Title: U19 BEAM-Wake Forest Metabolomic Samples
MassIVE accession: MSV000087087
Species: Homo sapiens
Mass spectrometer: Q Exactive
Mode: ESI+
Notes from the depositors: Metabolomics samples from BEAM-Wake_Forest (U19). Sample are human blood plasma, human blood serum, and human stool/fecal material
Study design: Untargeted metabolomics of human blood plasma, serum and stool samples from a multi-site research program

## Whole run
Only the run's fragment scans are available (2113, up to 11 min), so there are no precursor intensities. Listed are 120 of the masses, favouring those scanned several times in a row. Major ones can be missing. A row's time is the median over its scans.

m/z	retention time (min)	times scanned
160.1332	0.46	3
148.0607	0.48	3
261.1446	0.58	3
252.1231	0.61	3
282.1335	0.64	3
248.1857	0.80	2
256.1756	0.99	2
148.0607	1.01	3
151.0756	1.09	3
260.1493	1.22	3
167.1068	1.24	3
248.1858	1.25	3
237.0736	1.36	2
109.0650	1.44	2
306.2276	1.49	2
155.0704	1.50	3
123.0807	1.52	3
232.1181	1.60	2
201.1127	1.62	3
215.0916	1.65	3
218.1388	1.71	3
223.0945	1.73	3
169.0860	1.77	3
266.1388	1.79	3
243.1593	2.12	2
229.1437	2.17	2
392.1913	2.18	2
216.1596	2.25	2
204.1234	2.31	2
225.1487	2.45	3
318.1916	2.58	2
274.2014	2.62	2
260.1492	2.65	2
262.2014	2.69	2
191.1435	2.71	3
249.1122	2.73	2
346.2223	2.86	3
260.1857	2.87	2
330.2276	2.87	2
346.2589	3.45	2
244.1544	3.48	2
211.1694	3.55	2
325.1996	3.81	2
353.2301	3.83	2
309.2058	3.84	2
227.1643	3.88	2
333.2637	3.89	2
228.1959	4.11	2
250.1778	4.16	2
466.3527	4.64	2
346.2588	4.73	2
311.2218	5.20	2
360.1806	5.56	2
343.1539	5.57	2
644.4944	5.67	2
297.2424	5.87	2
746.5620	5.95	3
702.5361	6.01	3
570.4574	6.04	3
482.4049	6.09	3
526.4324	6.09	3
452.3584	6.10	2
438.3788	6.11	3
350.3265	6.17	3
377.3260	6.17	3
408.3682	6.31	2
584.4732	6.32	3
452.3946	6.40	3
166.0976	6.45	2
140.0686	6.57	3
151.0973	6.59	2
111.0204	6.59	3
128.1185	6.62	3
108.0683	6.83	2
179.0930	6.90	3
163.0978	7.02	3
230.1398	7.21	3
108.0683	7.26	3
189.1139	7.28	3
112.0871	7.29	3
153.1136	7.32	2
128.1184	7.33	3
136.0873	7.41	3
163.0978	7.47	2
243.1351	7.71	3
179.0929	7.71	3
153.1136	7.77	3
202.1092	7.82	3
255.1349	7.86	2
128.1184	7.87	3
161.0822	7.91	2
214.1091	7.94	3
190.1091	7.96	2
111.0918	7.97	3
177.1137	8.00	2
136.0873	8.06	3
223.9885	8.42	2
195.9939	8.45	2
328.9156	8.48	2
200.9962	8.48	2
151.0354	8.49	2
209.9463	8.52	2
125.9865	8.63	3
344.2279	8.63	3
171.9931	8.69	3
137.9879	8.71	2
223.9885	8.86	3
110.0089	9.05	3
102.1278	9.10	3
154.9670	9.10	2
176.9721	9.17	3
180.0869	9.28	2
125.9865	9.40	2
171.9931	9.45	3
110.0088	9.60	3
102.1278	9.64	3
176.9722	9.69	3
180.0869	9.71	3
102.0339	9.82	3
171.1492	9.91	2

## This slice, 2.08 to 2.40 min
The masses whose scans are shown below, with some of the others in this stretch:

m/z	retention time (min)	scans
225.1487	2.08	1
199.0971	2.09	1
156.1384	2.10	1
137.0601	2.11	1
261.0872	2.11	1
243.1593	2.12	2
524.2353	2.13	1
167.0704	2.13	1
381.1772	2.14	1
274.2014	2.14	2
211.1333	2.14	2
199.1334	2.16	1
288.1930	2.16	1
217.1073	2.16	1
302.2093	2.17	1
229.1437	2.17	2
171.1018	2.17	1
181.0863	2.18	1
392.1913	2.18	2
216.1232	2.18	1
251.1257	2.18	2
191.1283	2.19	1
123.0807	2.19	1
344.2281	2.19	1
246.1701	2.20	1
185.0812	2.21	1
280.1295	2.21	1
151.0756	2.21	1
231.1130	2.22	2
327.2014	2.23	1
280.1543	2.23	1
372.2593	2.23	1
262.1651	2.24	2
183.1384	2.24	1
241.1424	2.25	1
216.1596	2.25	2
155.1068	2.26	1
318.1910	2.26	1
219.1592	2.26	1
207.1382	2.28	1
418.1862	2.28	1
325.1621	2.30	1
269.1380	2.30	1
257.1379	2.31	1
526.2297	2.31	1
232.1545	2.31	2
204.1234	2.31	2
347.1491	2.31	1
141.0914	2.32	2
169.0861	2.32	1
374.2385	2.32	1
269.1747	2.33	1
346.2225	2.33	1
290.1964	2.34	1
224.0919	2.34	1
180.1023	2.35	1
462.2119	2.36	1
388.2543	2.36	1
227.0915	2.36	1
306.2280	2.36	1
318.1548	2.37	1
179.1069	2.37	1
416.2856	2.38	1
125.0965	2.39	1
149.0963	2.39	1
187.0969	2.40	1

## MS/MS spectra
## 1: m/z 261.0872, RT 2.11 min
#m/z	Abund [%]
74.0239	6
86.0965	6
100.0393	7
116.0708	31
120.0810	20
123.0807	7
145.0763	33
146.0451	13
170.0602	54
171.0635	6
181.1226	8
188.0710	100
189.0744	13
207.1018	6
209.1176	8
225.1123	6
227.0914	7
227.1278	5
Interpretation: C13H13N2O4+; most likely C13H12N2O4 as [M+H]+. No structure assigned.
Ranked candidates for C13H12N2O4 [M+H]+:
O=C(O)C1Cc2c([nH]c3ccccc23)C(C(=O)O)N1: 49%
something else: 51%
Peak assignments:
m/z 74.0239 C2H4NO2+
m/z 100.0393 C4H6NO2+
m/z 120.0810 C8H10N+
m/z 145.0763 C9H9N2+
m/z 146.0451 C5H8NO4+
m/z 170.0602 C11H8NO+
m/z 188.0710 C11H10NO2+

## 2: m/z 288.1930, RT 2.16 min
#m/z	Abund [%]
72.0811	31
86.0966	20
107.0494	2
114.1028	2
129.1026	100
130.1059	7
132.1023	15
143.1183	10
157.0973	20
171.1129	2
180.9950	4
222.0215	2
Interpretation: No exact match. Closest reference: ValylIsoleucine, CCC(C)C(NC(=O)C(N)C(C)C)C(=O)O ([M+H]+ 231.1703), shifted by +57.0215 (+C2H3NO). 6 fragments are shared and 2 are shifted. That gives C13H25N3O4 ([M+H]+). The scaffold is a hypothesis.
Peak assignments:
m/z 72.0811 C4H10N+
m/z 86.0966 C5H12N+
m/z 129.1026 C6H13N2O+
m/z 132.1023 C6H14NO2+
m/z 143.1183 C7H15N2O+

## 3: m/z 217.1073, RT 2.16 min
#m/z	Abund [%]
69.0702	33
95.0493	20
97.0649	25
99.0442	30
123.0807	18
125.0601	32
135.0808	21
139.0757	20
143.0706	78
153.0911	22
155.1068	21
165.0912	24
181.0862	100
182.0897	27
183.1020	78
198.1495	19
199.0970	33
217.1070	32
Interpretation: Ion formula C10H17O5+; adduct and structure open.
Peak assignments:
m/z 69.0702 C5H9+
m/z 95.0493 C6H7O+
m/z 97.0649 C6H9O+
m/z 99.0442 C5H7O2+
m/z 123.0807 C8H11O+
m/z 125.0601 C7H9O2+
m/z 135.0808 C9H11O+
m/z 139.0757 C8H11O2+
m/z 143.0706 C7H11O3+
m/z 153.0911 C9H13O2+
m/z 155.1068 C9H15O2+
m/z 181.0862 C10H13O3+
m/z 199.0970 C10H15O4+
m/z 217.1070 precursor

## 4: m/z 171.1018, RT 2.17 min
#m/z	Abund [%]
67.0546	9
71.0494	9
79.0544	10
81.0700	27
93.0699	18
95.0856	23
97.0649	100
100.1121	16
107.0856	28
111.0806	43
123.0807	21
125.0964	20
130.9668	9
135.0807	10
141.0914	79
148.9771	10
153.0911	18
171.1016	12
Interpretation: Ion formula C9H15O3+; adduct and structure open.
Peak assignments:
m/z 67.0546 C5H7+
m/z 71.0494 C4H7O+
m/z 79.0544 C6H7+
m/z 81.0700 C6H9+
m/z 93.0699 C7H9+
m/z 95.0856 C7H11+
m/z 97.0649 C6H9O+
m/z 107.0856 C8H11+
m/z 111.0806 C7H11O+
m/z 123.0807 C8H11O+
m/z 125.0964 C8H13O+
m/z 135.0807 C9H11O+
m/z 141.0914 C8H13O2+
m/z 153.0911 C9H13O2+
m/z 171.1016 precursor

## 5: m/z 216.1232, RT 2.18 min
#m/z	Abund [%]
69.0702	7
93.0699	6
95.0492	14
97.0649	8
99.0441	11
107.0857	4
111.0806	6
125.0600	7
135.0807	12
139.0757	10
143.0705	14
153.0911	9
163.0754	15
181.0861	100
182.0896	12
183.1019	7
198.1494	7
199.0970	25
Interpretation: C10H18NO4+; most likely C10H14O4 as [M+NH4]+. No structure assigned.
Ranked candidates for C10H14O4 [M+NH4]+:
1-(2-methyl-5-oxooxolan-2-yl)pentane-1,4-dione, CC(=O)CCC(=O)C1(C)CCC(=O)O1: 15%
5-methyl-5-[(5-oxooxolan-2-yl)methyl]oxolan-2-one, CC1(CC2CCC(=O)O2)CCC(=O)O1: 3%
something else: 82%
Peak assignments:
m/z 69.0702 C5H9+
m/z 93.0699 C7H9+
m/z 95.0492 C6H7O+
m/z 97.0649 C6H9O+
m/z 99.0441 C5H7O2+
m/z 111.0806 C7H11O+
m/z 125.0600 C7H9O2+
m/z 135.0807 C9H11O+
m/z 139.0757 C8H11O2+
m/z 143.0705 C7H11O3+
m/z 153.0911 C9H13O2+
m/z 163.0754 C10H11O2+
m/z 181.0861 C10H13O3+
m/z 199.0970 C10H15O4+

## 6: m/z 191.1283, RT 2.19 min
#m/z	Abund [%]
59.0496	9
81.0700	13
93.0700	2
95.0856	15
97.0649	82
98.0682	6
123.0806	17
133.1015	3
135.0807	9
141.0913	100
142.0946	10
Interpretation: C9H19O4+; most likely C9H18O4 as [M+H]+. No structure assigned.
Ranked candidates for C9H18O4 [M+H]+:
2-(methoxymethyl)-4,6-dimethyloxane-3,5-diol, COCC1OC(C)C(O)C(C)C1O: 4%
methyl (6S)-6,8-dihydroxyoctanoate, COC(=O)CCCCC(O)CCO: 4%
2-(methoxymethyl)-5,6-dimethyloxane-3,4-diol, COCC1OC(C)C(C)C(O)C1O: 4%
something else: 88%
Peak assignments:
m/z 59.0496 C3H7O+
m/z 81.0700 C6H9+
m/z 95.0856 C7H11+
m/z 97.0649 C6H9O+
m/z 123.0806 C8H11O+
m/z 141.0913 C8H13O2+

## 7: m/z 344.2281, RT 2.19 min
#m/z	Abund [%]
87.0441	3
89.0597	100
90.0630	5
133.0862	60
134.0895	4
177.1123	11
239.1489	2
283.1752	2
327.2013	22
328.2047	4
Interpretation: heptaethylene glycol, OCCOCCOCCOCCOCCOCCOCCO or a close isomer (C14H30O8, [M+NH4]+). Class: Organooxygen compounds.
Ranked candidates for C14H30O8 [M+NH4]+:
heptaethylene glycol, OCCOCCOCCOCCOCCOCCOCCO: 48%
something else: 52%
Peak assignments:
m/z 89.0597 C4H9O2+
m/z 133.0862 C6H13O3+
m/z 177.1123 C8H17O4+
m/z 327.2013 C14H31O8+

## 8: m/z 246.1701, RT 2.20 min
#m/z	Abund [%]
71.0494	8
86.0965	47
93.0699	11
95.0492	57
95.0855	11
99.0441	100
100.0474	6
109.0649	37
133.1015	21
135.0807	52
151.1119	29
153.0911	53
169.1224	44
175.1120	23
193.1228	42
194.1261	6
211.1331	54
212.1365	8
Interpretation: Ion formula C12H24NO4+; adduct and structure open.
Peak assignments:
m/z 71.0494 C4H7O+
m/z 93.0699 C7H9+
m/z 95.0492 C6H7O+
m/z 95.0855 C7H11+
m/z 99.0441 C5H7O2+
m/z 109.0649 C7H9O+
m/z 133.1015 C10H13+
m/z 135.0807 C9H11O+
m/z 151.1119 C10H15O+
m/z 153.0911 C9H13O2+
m/z 169.1224 C10H17O2+
m/z 175.1120 C12H15O+
m/z 193.1228 C12H17O2+
m/z 211.1331 C12H19O3+

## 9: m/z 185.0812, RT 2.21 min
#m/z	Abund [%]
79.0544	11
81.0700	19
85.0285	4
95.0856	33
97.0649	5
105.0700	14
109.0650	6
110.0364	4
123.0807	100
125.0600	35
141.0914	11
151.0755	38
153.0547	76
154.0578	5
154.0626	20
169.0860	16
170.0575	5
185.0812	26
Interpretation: C9H13O4+; most likely C9H12O4 as [M+H]+. No structure assigned.
Ranked candidates for C9H12O4 [M+H]+:
3,4,5-Trimethoxyphenol, COc1cc(O)cc(OC)c1OC: 10%
2,4,5-trimethoxyphenol, COc1cc(OC)c(OC)cc1O: 3%
something else: 87%
Peak assignments:
m/z 79.0544 C6H7+
m/z 81.0700 C6H9+
m/z 85.0285 C4H5O2+
m/z 95.0856 C7H11+
m/z 97.0649 C6H9O+
m/z 105.0700 C8H9+
m/z 109.0650 C7H9O+
m/z 123.0807 C8H11O+
m/z 125.0600 C7H9O2+
m/z 141.0914 C8H13O2+
m/z 153.0547 C8H9O3+
m/z 154.0626 C8H10O3+•
m/z 185.0812 precursor

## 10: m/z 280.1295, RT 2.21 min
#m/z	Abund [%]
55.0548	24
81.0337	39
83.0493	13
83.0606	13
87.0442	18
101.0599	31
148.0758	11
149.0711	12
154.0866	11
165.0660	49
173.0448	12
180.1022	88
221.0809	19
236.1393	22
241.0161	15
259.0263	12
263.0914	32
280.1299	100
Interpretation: Tentative formulas, best first: C13H18N3O4+ 0.52. Top candidate: [M+H]+ of C13H17N3O4. Under C13H18N3O4+: fragment formulas: 236.1393 C12H18N3O2+, 221.0809 C12H13O4+, 180.1022 C10H14NO2+, 165.0660 C8H9N2O2+, 154.0866 C8H12NO2+, 149.0711 C8H9N2O+, 148.0758 C9H10NO+, 101.0599 C5H9O2+, 87.0442 C4H7O2+, 83.0606 C4H7N2+, 83.0493 C5H7O+, 81.0337 C5H5O+, 55.0548 C4H7+. Losses from the precursor: CO2 to 236.1393.

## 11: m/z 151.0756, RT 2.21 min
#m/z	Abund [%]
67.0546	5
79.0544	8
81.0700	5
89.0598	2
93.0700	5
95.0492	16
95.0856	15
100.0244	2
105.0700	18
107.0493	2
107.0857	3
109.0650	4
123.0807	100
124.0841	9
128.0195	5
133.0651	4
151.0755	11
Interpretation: Ion formula C9H11O2+; adduct and structure open.
Peak assignments:
m/z 67.0546 C5H7+
m/z 79.0544 C6H7+
m/z 81.0700 C6H9+
m/z 93.0700 C7H9+
m/z 95.0492 C6H7O+
m/z 95.0856 C7H11+
m/z 105.0700 C8H9+
m/z 123.0807 C8H11O+
m/z 151.0755 precursor

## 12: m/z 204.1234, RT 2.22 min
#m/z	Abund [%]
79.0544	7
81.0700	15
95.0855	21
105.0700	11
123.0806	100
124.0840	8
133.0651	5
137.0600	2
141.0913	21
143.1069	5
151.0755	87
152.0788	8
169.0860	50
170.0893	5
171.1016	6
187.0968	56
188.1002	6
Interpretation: C9H18NO4+; most likely C9H14O4 as [M+NH4]+. No structure assigned.
Peak assignments:
m/z 79.0544 C6H7+
m/z 81.0700 C6H9+
m/z 95.0855 C7H11+
m/z 105.0700 C8H9+
m/z 123.0806 C8H11O+
m/z 133.0651 C9H9O+
m/z 141.0913 C8H13O2+
m/z 143.1069 C8H15O2+
m/z 151.0755 C9H11O2+
m/z 169.0860 C9H13O3+
m/z 187.0968 C9H15O4+

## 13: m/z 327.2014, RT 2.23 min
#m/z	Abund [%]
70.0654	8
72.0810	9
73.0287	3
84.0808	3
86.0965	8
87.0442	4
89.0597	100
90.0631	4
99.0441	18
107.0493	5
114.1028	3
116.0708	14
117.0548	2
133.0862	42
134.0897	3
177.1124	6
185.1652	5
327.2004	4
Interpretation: Appears at about the same time as scan 7, and together they fit one molecule, C14H30O8, as [M+NH4]+ there and [M+H]+ here. C14H30O8, seen as [M+H]+; assigned to heptaethylene glycol, OCCOCCOCCOCCOCCOCCOCCO. Class: Organooxygen compounds.
Ranked candidates for C14H30O8 [M+H]+:
heptaethylene glycol, OCCOCCOCCOCCOCCOCCOCCO: 95%
something else: 5%
Peak assignments:
m/z 87.0442 C4H7O2+
m/z 89.0597 C4H9O2+ from *CCOCCO
m/z 99.0441 C5H7O2+
m/z 107.0493 C7H7O+
m/z 133.0862 C6H13O3+ from *CCOCCOCCO
m/z 177.1124 C8H17O4+ from *CCOCCOCCOCCO
m/z 327.2004 precursor

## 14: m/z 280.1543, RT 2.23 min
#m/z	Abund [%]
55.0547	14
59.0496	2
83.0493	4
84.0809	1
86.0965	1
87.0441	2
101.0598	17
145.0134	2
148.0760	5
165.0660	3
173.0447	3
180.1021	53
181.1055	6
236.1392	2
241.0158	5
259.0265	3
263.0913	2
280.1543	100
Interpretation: Ion formula probably C15H22NO4+.
Peak assignments:
m/z 55.0547 C4H7+
m/z 59.0496 C3H7O+
m/z 83.0493 C5H7O+
m/z 101.0598 C5H9O2+
m/z 148.0760 C9H10NO+
m/z 180.1021 C10H14NO2+
m/z 280.1543 precursor

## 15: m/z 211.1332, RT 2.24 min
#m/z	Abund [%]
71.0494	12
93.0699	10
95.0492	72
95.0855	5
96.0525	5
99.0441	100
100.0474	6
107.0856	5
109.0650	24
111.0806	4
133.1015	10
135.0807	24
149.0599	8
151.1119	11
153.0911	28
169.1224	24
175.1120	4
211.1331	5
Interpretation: Ion formula C12H19O3+; adduct and structure open.
Peak assignments:
m/z 71.0494 C4H7O+
m/z 93.0699 C7H9+
m/z 95.0492 C6H7O+
m/z 95.0855 C7H11+
m/z 99.0441 C5H7O2+
m/z 107.0856 C8H11+
m/z 109.0650 C7H9O+
m/z 111.0806 C7H11O+
m/z 133.1015 C10H13+
m/z 135.0807 C9H11O+
m/z 149.0599 C9H9O2+
m/z 151.1119 C10H15O+
m/z 153.0911 C9H13O2+
m/z 169.1224 C10H17O2+
m/z 211.1331 precursor

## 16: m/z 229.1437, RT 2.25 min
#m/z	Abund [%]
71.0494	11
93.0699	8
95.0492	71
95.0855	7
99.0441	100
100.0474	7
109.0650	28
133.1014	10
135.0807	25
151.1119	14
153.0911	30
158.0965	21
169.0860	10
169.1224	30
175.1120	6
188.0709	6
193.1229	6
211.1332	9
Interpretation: C12H21O4+; most likely C12H20O4 as [M+H]+. No structure assigned.
Ranked candidates for C12H20O4 [M+H]+:
11-hydroxydodecane-2,5,8-trione, CC(=O)CCC(=O)CCC(=O)CCC(C)O: 10%
something else: 90%
Peak assignments:
m/z 71.0494 C4H7O+
m/z 93.0699 C7H9+
m/z 95.0492 C6H7O+
m/z 95.0855 C7H11+
m/z 99.0441 C5H7O2+
m/z 109.0650 C7H9O+
m/z 133.1014 C10H13+
m/z 135.0807 C9H11O+
m/z 151.1119 C10H15O+
m/z 153.0911 C9H13O2+
m/z 169.0860 C9H13O3+
m/z 169.1224 C10H17O2+
m/z 175.1120 C12H15O+
m/z 193.1229 C12H17O2+
m/z 211.1332 C12H19O3+

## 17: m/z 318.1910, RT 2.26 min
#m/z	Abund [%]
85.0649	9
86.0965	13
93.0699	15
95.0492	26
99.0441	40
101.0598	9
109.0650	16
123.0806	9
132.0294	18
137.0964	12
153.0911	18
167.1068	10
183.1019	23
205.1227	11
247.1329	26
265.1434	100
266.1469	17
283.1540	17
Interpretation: C15H28NO6+; most likely C15H24O6 as [M+NH4]+. No structure assigned.
Peak assignments:
m/z 85.0649 C5H9O+
m/z 93.0699 C7H9+
m/z 95.0492 C6H7O+
m/z 99.0441 C5H7O2+
m/z 101.0598 C5H9O2+
m/z 109.0650 C7H9O+
m/z 123.0806 C8H11O+
m/z 137.0964 C9H13O+
m/z 153.0911 C9H13O2+
m/z 167.1068 C10H15O2+
m/z 183.1019 C10H15O3+
m/z 205.1227 C13H17O2+
m/z 247.1329 C15H19O3+
m/z 265.1434 C15H21O4+
m/z 283.1540 C15H23O5+

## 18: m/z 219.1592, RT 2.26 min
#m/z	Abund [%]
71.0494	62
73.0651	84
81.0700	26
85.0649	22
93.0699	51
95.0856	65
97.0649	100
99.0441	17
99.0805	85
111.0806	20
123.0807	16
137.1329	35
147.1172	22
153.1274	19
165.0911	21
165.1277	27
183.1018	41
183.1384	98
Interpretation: C11H23O4+; most likely C11H22O4 as [M+H]+. No structure assigned.
Peak assignments:
m/z 71.0494 C4H7O+
m/z 73.0651 C4H9O+
m/z 81.0700 C6H9+
m/z 85.0649 C5H9O+
m/z 93.0699 C7H9+
m/z 95.0856 C7H11+
m/z 97.0649 C6H9O+
m/z 99.0441 C5H7O2+
m/z 99.0805 C6H11O+
m/z 111.0806 C7H11O+
m/z 123.0807 C8H11O+
m/z 137.1329 C10H17+
m/z 147.1172 C11H15+
m/z 153.1274 C10H17O+
m/z 165.1277 C11H17O+
m/z 183.1384 C11H19O2+

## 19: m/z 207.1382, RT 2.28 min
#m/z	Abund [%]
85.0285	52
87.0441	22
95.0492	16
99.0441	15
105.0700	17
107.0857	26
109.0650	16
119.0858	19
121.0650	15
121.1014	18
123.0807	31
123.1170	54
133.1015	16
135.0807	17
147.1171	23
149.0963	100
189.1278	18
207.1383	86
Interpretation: Ion formula C13H19O2+; adduct and structure open.
Peak assignments:
m/z 85.0285 C4H5O2+
m/z 87.0441 C4H7O2+
m/z 95.0492 C6H7O+
m/z 99.0441 C5H7O2+
m/z 105.0700 C8H9+
m/z 107.0857 C8H11+
m/z 109.0650 C7H9O+
m/z 119.0858 C9H11+
m/z 121.0650 C8H9O+
m/z 121.1014 C9H13+
m/z 123.0807 C8H11O+
m/z 123.1170 C9H15+
m/z 133.1015 C10H13+
m/z 135.0807 C9H11O+
m/z 147.1171 C11H15+
m/z 149.0963 C10H13O+
m/z 189.1278 C13H17O+
m/z 207.1383 precursor

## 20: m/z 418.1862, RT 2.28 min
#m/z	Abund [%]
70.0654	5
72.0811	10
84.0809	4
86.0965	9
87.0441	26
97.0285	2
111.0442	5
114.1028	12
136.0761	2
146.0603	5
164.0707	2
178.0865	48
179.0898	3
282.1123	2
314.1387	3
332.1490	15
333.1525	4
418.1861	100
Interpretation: Tentative formulas, best first: C22H28NO7+ 0.73. Under C22H28NO7+: assigned ions: 332.1490 C18H22NO5+, 314.1387 C18H20NO4+, 178.0865 C10H12NO2+, 111.0442 C6H7O2+, 97.0285 C5H5O2+, 87.0441 C4H7O2+.

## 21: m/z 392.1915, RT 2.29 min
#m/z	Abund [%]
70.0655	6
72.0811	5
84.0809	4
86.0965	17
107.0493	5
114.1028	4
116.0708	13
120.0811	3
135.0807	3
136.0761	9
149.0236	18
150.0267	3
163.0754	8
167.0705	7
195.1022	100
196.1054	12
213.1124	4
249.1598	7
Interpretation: C17H30NO9+; most likely C17H26O9 as [M+NH4]+. No structure assigned.
Ranked candidates for C17H26O9 [M+NH4]+:
CCC(O)c1cc(OC)c(OC2OC(CO)C(O)C(O)C2O)c(OC)c1: 26%
something else: 74%
Peak assignments:
m/z 107.0493 C7H7O+
m/z 149.0236 C8H5O3+
m/z 163.0754 C10H11O2+
m/z 167.0705 C9H11O3+
m/z 195.1022 C11H15O3+
m/z 213.1124 C11H17O4+

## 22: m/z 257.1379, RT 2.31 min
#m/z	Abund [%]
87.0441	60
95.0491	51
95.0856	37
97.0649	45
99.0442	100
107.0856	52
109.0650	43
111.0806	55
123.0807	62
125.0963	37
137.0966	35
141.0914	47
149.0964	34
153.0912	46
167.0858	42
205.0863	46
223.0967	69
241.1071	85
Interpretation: Level 4: C13H21O5+.
Peak assignments:
m/z 87.0441 C4H7O2+
m/z 95.0491 C6H7O+
m/z 95.0856 C7H11+
m/z 97.0649 C6H9O+
m/z 99.0442 C5H7O2+
m/z 107.0856 C8H11+
m/z 109.0650 C7H9O+
m/z 111.0806 C7H11O+
m/z 123.0807 C8H11O+
m/z 125.0963 C8H13O+
m/z 137.0966 C9H13O+
m/z 141.0914 C8H13O2+
m/z 149.0964 C10H13O+
m/z 153.0912 C9H13O2+
m/z 167.0858 C13H11+
m/z 205.0863 C12H13O3+
m/z 223.0967 C12H15O4+
m/z 241.1071 C12H17O5+

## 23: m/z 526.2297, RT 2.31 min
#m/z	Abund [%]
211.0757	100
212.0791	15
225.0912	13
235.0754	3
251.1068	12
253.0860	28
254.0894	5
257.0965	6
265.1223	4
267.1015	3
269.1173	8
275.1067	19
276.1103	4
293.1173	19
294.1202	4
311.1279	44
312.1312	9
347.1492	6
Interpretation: C25H36NO11+; most likely C25H32O11 as [M+NH4]+. No structure assigned. Class: Diarylheptanoids.
Peak assignments:
m/z 211.0757 C14H11O2+
m/z 225.0912 C15H13O2+
m/z 251.1068 C17H15O2+
m/z 253.0860 C16H13O3+
m/z 257.0965 C19H13O+
m/z 265.1223 C18H17O2+
m/z 269.1173 C17H17O3+
m/z 275.1067 C19H15O2+
m/z 347.1492 C19H23O6+

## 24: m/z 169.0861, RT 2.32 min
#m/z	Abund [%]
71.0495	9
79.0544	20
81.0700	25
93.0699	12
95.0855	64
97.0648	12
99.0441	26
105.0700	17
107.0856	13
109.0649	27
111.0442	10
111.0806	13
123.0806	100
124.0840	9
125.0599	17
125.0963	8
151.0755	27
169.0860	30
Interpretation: Elutes with scan 12, and the two masses fit one molecule, C9H14O4, as [M+NH4]+ there and [M+H-H2O]+ here. That would make the ion C9H13O3+.
Peak assignments:
m/z 71.0495 C4H7O+
m/z 79.0544 C6H7+
m/z 81.0700 C6H9+
m/z 93.0699 C7H9+
m/z 95.0855 C7H11+
m/z 97.0648 C6H9O+
m/z 99.0441 C5H7O2+
m/z 105.0700 C8H9+
m/z 107.0856 C8H11+
m/z 109.0649 C7H9O+
m/z 111.0442 C6H7O2+
m/z 111.0806 C7H11O+
m/z 123.0806 C8H11O+
m/z 125.0599 C7H9O2+
m/z 125.0963 C8H13O+
m/z 151.0755 C9H11O2+
m/z 169.0860 precursor

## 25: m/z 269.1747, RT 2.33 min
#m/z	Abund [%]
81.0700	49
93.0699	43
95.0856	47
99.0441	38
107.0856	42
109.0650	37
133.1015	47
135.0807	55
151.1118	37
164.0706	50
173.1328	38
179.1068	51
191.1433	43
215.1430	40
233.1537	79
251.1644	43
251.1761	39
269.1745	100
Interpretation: C15H25O4+; most likely C15H24O4 as [M+H]+. No structure assigned.
Ranked candidates for C15H24O4 [M+H]+:
Deoxydihydro-artemisinin, CC1CCC2C(C)C(O)OC3OC4(C)CCC1C32O4: 10%
CC1CCC2C(C)COC3OC4(C)CCC1C32OO4: 3%
something else: 87%
Peak assignments:
m/z 81.0700 C6H9+
m/z 93.0699 C7H9+
m/z 95.0856 C7H11+
m/z 99.0441 C5H7O2+
m/z 107.0856 C8H11+
m/z 109.0650 C7H9O+
m/z 133.1015 C10H13+
m/z 135.0807 C9H11O+
m/z 151.1118 C10H15O+
m/z 173.1328 C13H17+
m/z 179.1068 C11H15O2+
m/z 191.1433 C13H19O+
m/z 215.1430 C15H19O+
m/z 233.1537 C15H21O2+
m/z 251.1644 C15H23O3+
m/z 269.1745 precursor

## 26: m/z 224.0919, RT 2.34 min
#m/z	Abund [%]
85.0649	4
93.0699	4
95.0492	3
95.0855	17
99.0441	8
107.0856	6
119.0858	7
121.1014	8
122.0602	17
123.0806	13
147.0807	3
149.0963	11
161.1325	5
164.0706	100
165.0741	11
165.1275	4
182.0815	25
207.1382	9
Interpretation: C11H14NO4+; most likely C11H13NO4 as [M+H]+. No structure assigned.
Peak assignments:
m/z 95.0855 C7H11+
m/z 99.0441 C5H7O2+
m/z 107.0856 C8H11+
m/z 119.0858 C9H11+
m/z 121.1014 C9H13+
m/z 122.0602 C7H8NO+
m/z 123.0806 C8H11O+
m/z 149.0963 C10H13O+
m/z 164.0706 C9H10NO2+
m/z 182.0815 C9H12NO3+

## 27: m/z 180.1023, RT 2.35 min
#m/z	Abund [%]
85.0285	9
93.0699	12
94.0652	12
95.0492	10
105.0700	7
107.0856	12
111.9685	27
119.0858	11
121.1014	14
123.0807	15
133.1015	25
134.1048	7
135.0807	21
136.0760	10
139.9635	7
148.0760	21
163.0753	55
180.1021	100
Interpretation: Ion formula C10H14NO2+; adduct and structure open.
Peak assignments:
m/z 85.0285 C4H5O2+
m/z 93.0699 C7H9+
m/z 94.0652 C6H8N+
m/z 95.0492 C6H7O+
m/z 105.0700 C8H9+
m/z 107.0856 C8H11+
m/z 119.0858 C9H11+
m/z 121.1014 C9H13+
m/z 123.0807 C8H11O+
m/z 135.0807 C9H11O+
m/z 136.0760 C8H10NO+
m/z 148.0760 C9H10NO+
m/z 163.0753 C10H11O2+
m/z 180.1021 precursor

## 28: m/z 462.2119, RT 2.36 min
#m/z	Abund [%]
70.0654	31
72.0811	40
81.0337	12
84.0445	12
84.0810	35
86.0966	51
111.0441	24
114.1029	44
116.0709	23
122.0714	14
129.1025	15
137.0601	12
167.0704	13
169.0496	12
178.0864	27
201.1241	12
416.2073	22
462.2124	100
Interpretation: Losses from the precursor: CH2O2 to 416.2073. Fragments with one fitting formula: 137.0601 C8H9O2+, 129.1025 C6H13N2O+, 122.0714 C6H8N3+, 116.0709 C5H10NO2+, 114.1029 C5H12N3+, 111.0441 C6H7O2+, 86.0966 C5H12N+, 84.0810 C5H10N+, 84.0445 C4H6NO+, 81.0337 C5H5O+, 72.0811 C4H10N+, 70.0654 C4H8N+. Commonly read as 86.0966 (leucine or isoleucine immonium), 84.0810 (lysine or pipecolate immonium), 84.0445 (glutamate or glutamine fragment), though other structures fit.

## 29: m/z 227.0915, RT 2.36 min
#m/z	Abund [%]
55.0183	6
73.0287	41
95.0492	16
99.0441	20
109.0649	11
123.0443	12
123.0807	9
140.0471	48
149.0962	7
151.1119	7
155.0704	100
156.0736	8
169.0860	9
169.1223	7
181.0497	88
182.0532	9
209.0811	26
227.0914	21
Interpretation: C11H15O5+; most likely C11H14O5 as [M+H]+. No structure assigned. Class: Organooxygen compounds.
Ranked candidates for C11H14O5 [M+H]+:
COc1cc(C(=O)CCO)cc(OC)c1O: 44%
COc1cc(C(=O)CCO)cc(CO)c1O: 3%
something else: 53%
Peak assignments:
m/z 55.0183 C3H3O+
m/z 73.0287 C3H5O2+
m/z 95.0492 C6H7O+
m/z 99.0441 C5H7O2+
m/z 109.0649 C7H9O+
m/z 123.0443 C7H7O2+
m/z 123.0807 C8H11O+
m/z 140.0471 C7H8O3+•
m/z 149.0962 C10H13O+
m/z 155.0704 C8H11O3+
m/z 169.0860 C9H13O3+
m/z 181.0497 C9H9O4+
m/z 209.0811 C11H13O4+
m/z 227.0914 precursor

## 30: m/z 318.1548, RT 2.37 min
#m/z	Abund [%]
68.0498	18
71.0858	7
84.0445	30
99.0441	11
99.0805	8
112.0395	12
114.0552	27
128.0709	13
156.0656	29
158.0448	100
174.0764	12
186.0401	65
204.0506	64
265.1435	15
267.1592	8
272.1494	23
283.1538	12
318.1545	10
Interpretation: Ion formula C14H24NO7+; adduct and structure open.
Peak assignments:
m/z 68.0498 C4H6N+
m/z 71.0858 C5H11+
m/z 84.0445 C4H6NO+
m/z 99.0441 C5H7O2+
m/z 99.0805 C6H11O+
m/z 112.0395 C5H6NO2+
m/z 114.0552 C5H8NO2+
m/z 128.0709 C6H10NO2+
m/z 156.0656 C7H10NO3+
m/z 158.0448 C6H8NO4+
m/z 174.0764 C7H12NO4+
m/z 186.0401 C7H8NO5+
m/z 204.0506 C7H10NO6+
m/z 272.1494 C13H22NO5+
m/z 318.1545 precursor

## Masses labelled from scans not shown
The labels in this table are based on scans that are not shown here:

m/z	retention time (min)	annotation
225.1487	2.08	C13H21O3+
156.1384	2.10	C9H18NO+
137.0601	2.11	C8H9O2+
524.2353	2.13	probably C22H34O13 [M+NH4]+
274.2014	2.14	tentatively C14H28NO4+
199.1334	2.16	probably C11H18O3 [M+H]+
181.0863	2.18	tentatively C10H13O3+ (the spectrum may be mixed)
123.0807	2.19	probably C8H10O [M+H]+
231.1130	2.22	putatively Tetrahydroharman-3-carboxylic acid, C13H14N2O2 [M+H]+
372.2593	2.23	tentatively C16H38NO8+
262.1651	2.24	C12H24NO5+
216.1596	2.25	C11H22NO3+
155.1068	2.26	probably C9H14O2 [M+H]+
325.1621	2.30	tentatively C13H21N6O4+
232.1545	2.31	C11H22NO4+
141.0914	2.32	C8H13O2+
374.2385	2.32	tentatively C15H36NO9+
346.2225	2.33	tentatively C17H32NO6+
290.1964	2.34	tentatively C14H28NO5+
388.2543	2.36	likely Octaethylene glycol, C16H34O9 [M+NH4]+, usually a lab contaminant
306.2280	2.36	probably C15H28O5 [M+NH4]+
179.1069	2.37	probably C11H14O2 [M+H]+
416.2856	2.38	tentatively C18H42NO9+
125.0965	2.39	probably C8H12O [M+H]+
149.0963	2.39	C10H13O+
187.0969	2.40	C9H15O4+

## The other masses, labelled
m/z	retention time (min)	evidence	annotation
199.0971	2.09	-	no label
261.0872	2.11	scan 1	probably C13H12N2O4 [M+H]+
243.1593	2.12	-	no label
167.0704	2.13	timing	probably [M+H-H2O]+ of the molecule that gives 185.0812 (C9H12O4)
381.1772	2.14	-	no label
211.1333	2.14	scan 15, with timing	probably [M+H-H2O]+ of the molecule that gives 229.1437 (C12H20O4)
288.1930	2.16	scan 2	probably C13H25N3O4 [M+H]+
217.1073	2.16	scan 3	C10H17O5+
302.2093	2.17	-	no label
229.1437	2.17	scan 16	probably C12H20O4 [M+H]+
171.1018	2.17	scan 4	C9H15O3+
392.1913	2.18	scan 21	probably C17H26O9 [M+NH4]+
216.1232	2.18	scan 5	probably C10H14O4 [M+NH4]+
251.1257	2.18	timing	probably [M+Na]+ of the molecule that gives 229.1437 (C12H20O4)
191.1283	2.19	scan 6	probably C9H18O4 [M+H]+
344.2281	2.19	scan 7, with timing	probably [M+NH4]+ of the molecule that gives 327.2014 (heptaethylene glycol), usually a lab contaminant
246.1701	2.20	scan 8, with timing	probably [M+NH4]+ of the molecule that gives 229.1437 (C12H20O4)
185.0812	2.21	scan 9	probably C9H12O4 [M+H]+
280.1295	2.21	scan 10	no label
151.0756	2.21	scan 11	C9H11O2+
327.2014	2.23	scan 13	heptaethylene glycol, C14H30O8 [M+H]+, usually a lab contaminant
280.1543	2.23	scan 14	tentatively C15H22NO4+
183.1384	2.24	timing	probably [M+H-2H2O]+ of the molecule that gives 219.1592 (C11H22O4)
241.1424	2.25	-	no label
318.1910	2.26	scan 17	probably C15H24O6 [M+NH4]+
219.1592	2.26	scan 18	probably C11H22O4 [M+H]+
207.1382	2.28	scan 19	C13H19O2+
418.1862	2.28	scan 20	no label
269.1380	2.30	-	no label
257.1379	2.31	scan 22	C13H21O5+
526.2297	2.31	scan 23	probably C25H32O11 [M+NH4]+
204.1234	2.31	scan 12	probably C9H14O4 [M+NH4]+
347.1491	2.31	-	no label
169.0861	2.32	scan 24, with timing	probably [M+H-H2O]+ of the molecule that gives 204.1234 (C9H14O4)
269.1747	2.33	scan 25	probably C15H24O4 [M+H]+
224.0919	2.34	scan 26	probably C11H13NO4 [M+H]+
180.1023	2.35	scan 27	C10H14NO2+
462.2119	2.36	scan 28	no label
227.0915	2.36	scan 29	probably C11H14O5 [M+H]+
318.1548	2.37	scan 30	C14H24NO7+

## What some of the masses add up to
- At 2.17 min, 4 masses probably come from one molecule, C12H20O4: 229.1437 [M+H]+, 251.1257 [M+Na]+, 246.1701 [M+NH4]+ and 211.1333 [M+H-H2O]+.
- At 2.21 min, 2 masses probably come from one molecule, C9H12O4: 185.0812 [M+H]+ and 167.0704 [M+H-H2O]+.
- At 2.23 min, 2 masses probably come from one molecule, heptaethylene glycol (C14H30O8), usually a lab contaminant: 327.2014 [M+H]+ and 344.2281 [M+NH4]+.
- At 2.26 min, 2 masses probably come from one molecule, C11H22O4: 219.1592 [M+H]+ and 183.1384 [M+H-2H2O]+.
- At 2.31 min, 2 masses probably come from one molecule, C9H14O4: 204.1234 [M+NH4]+ and 169.0861 [M+H-H2O]+.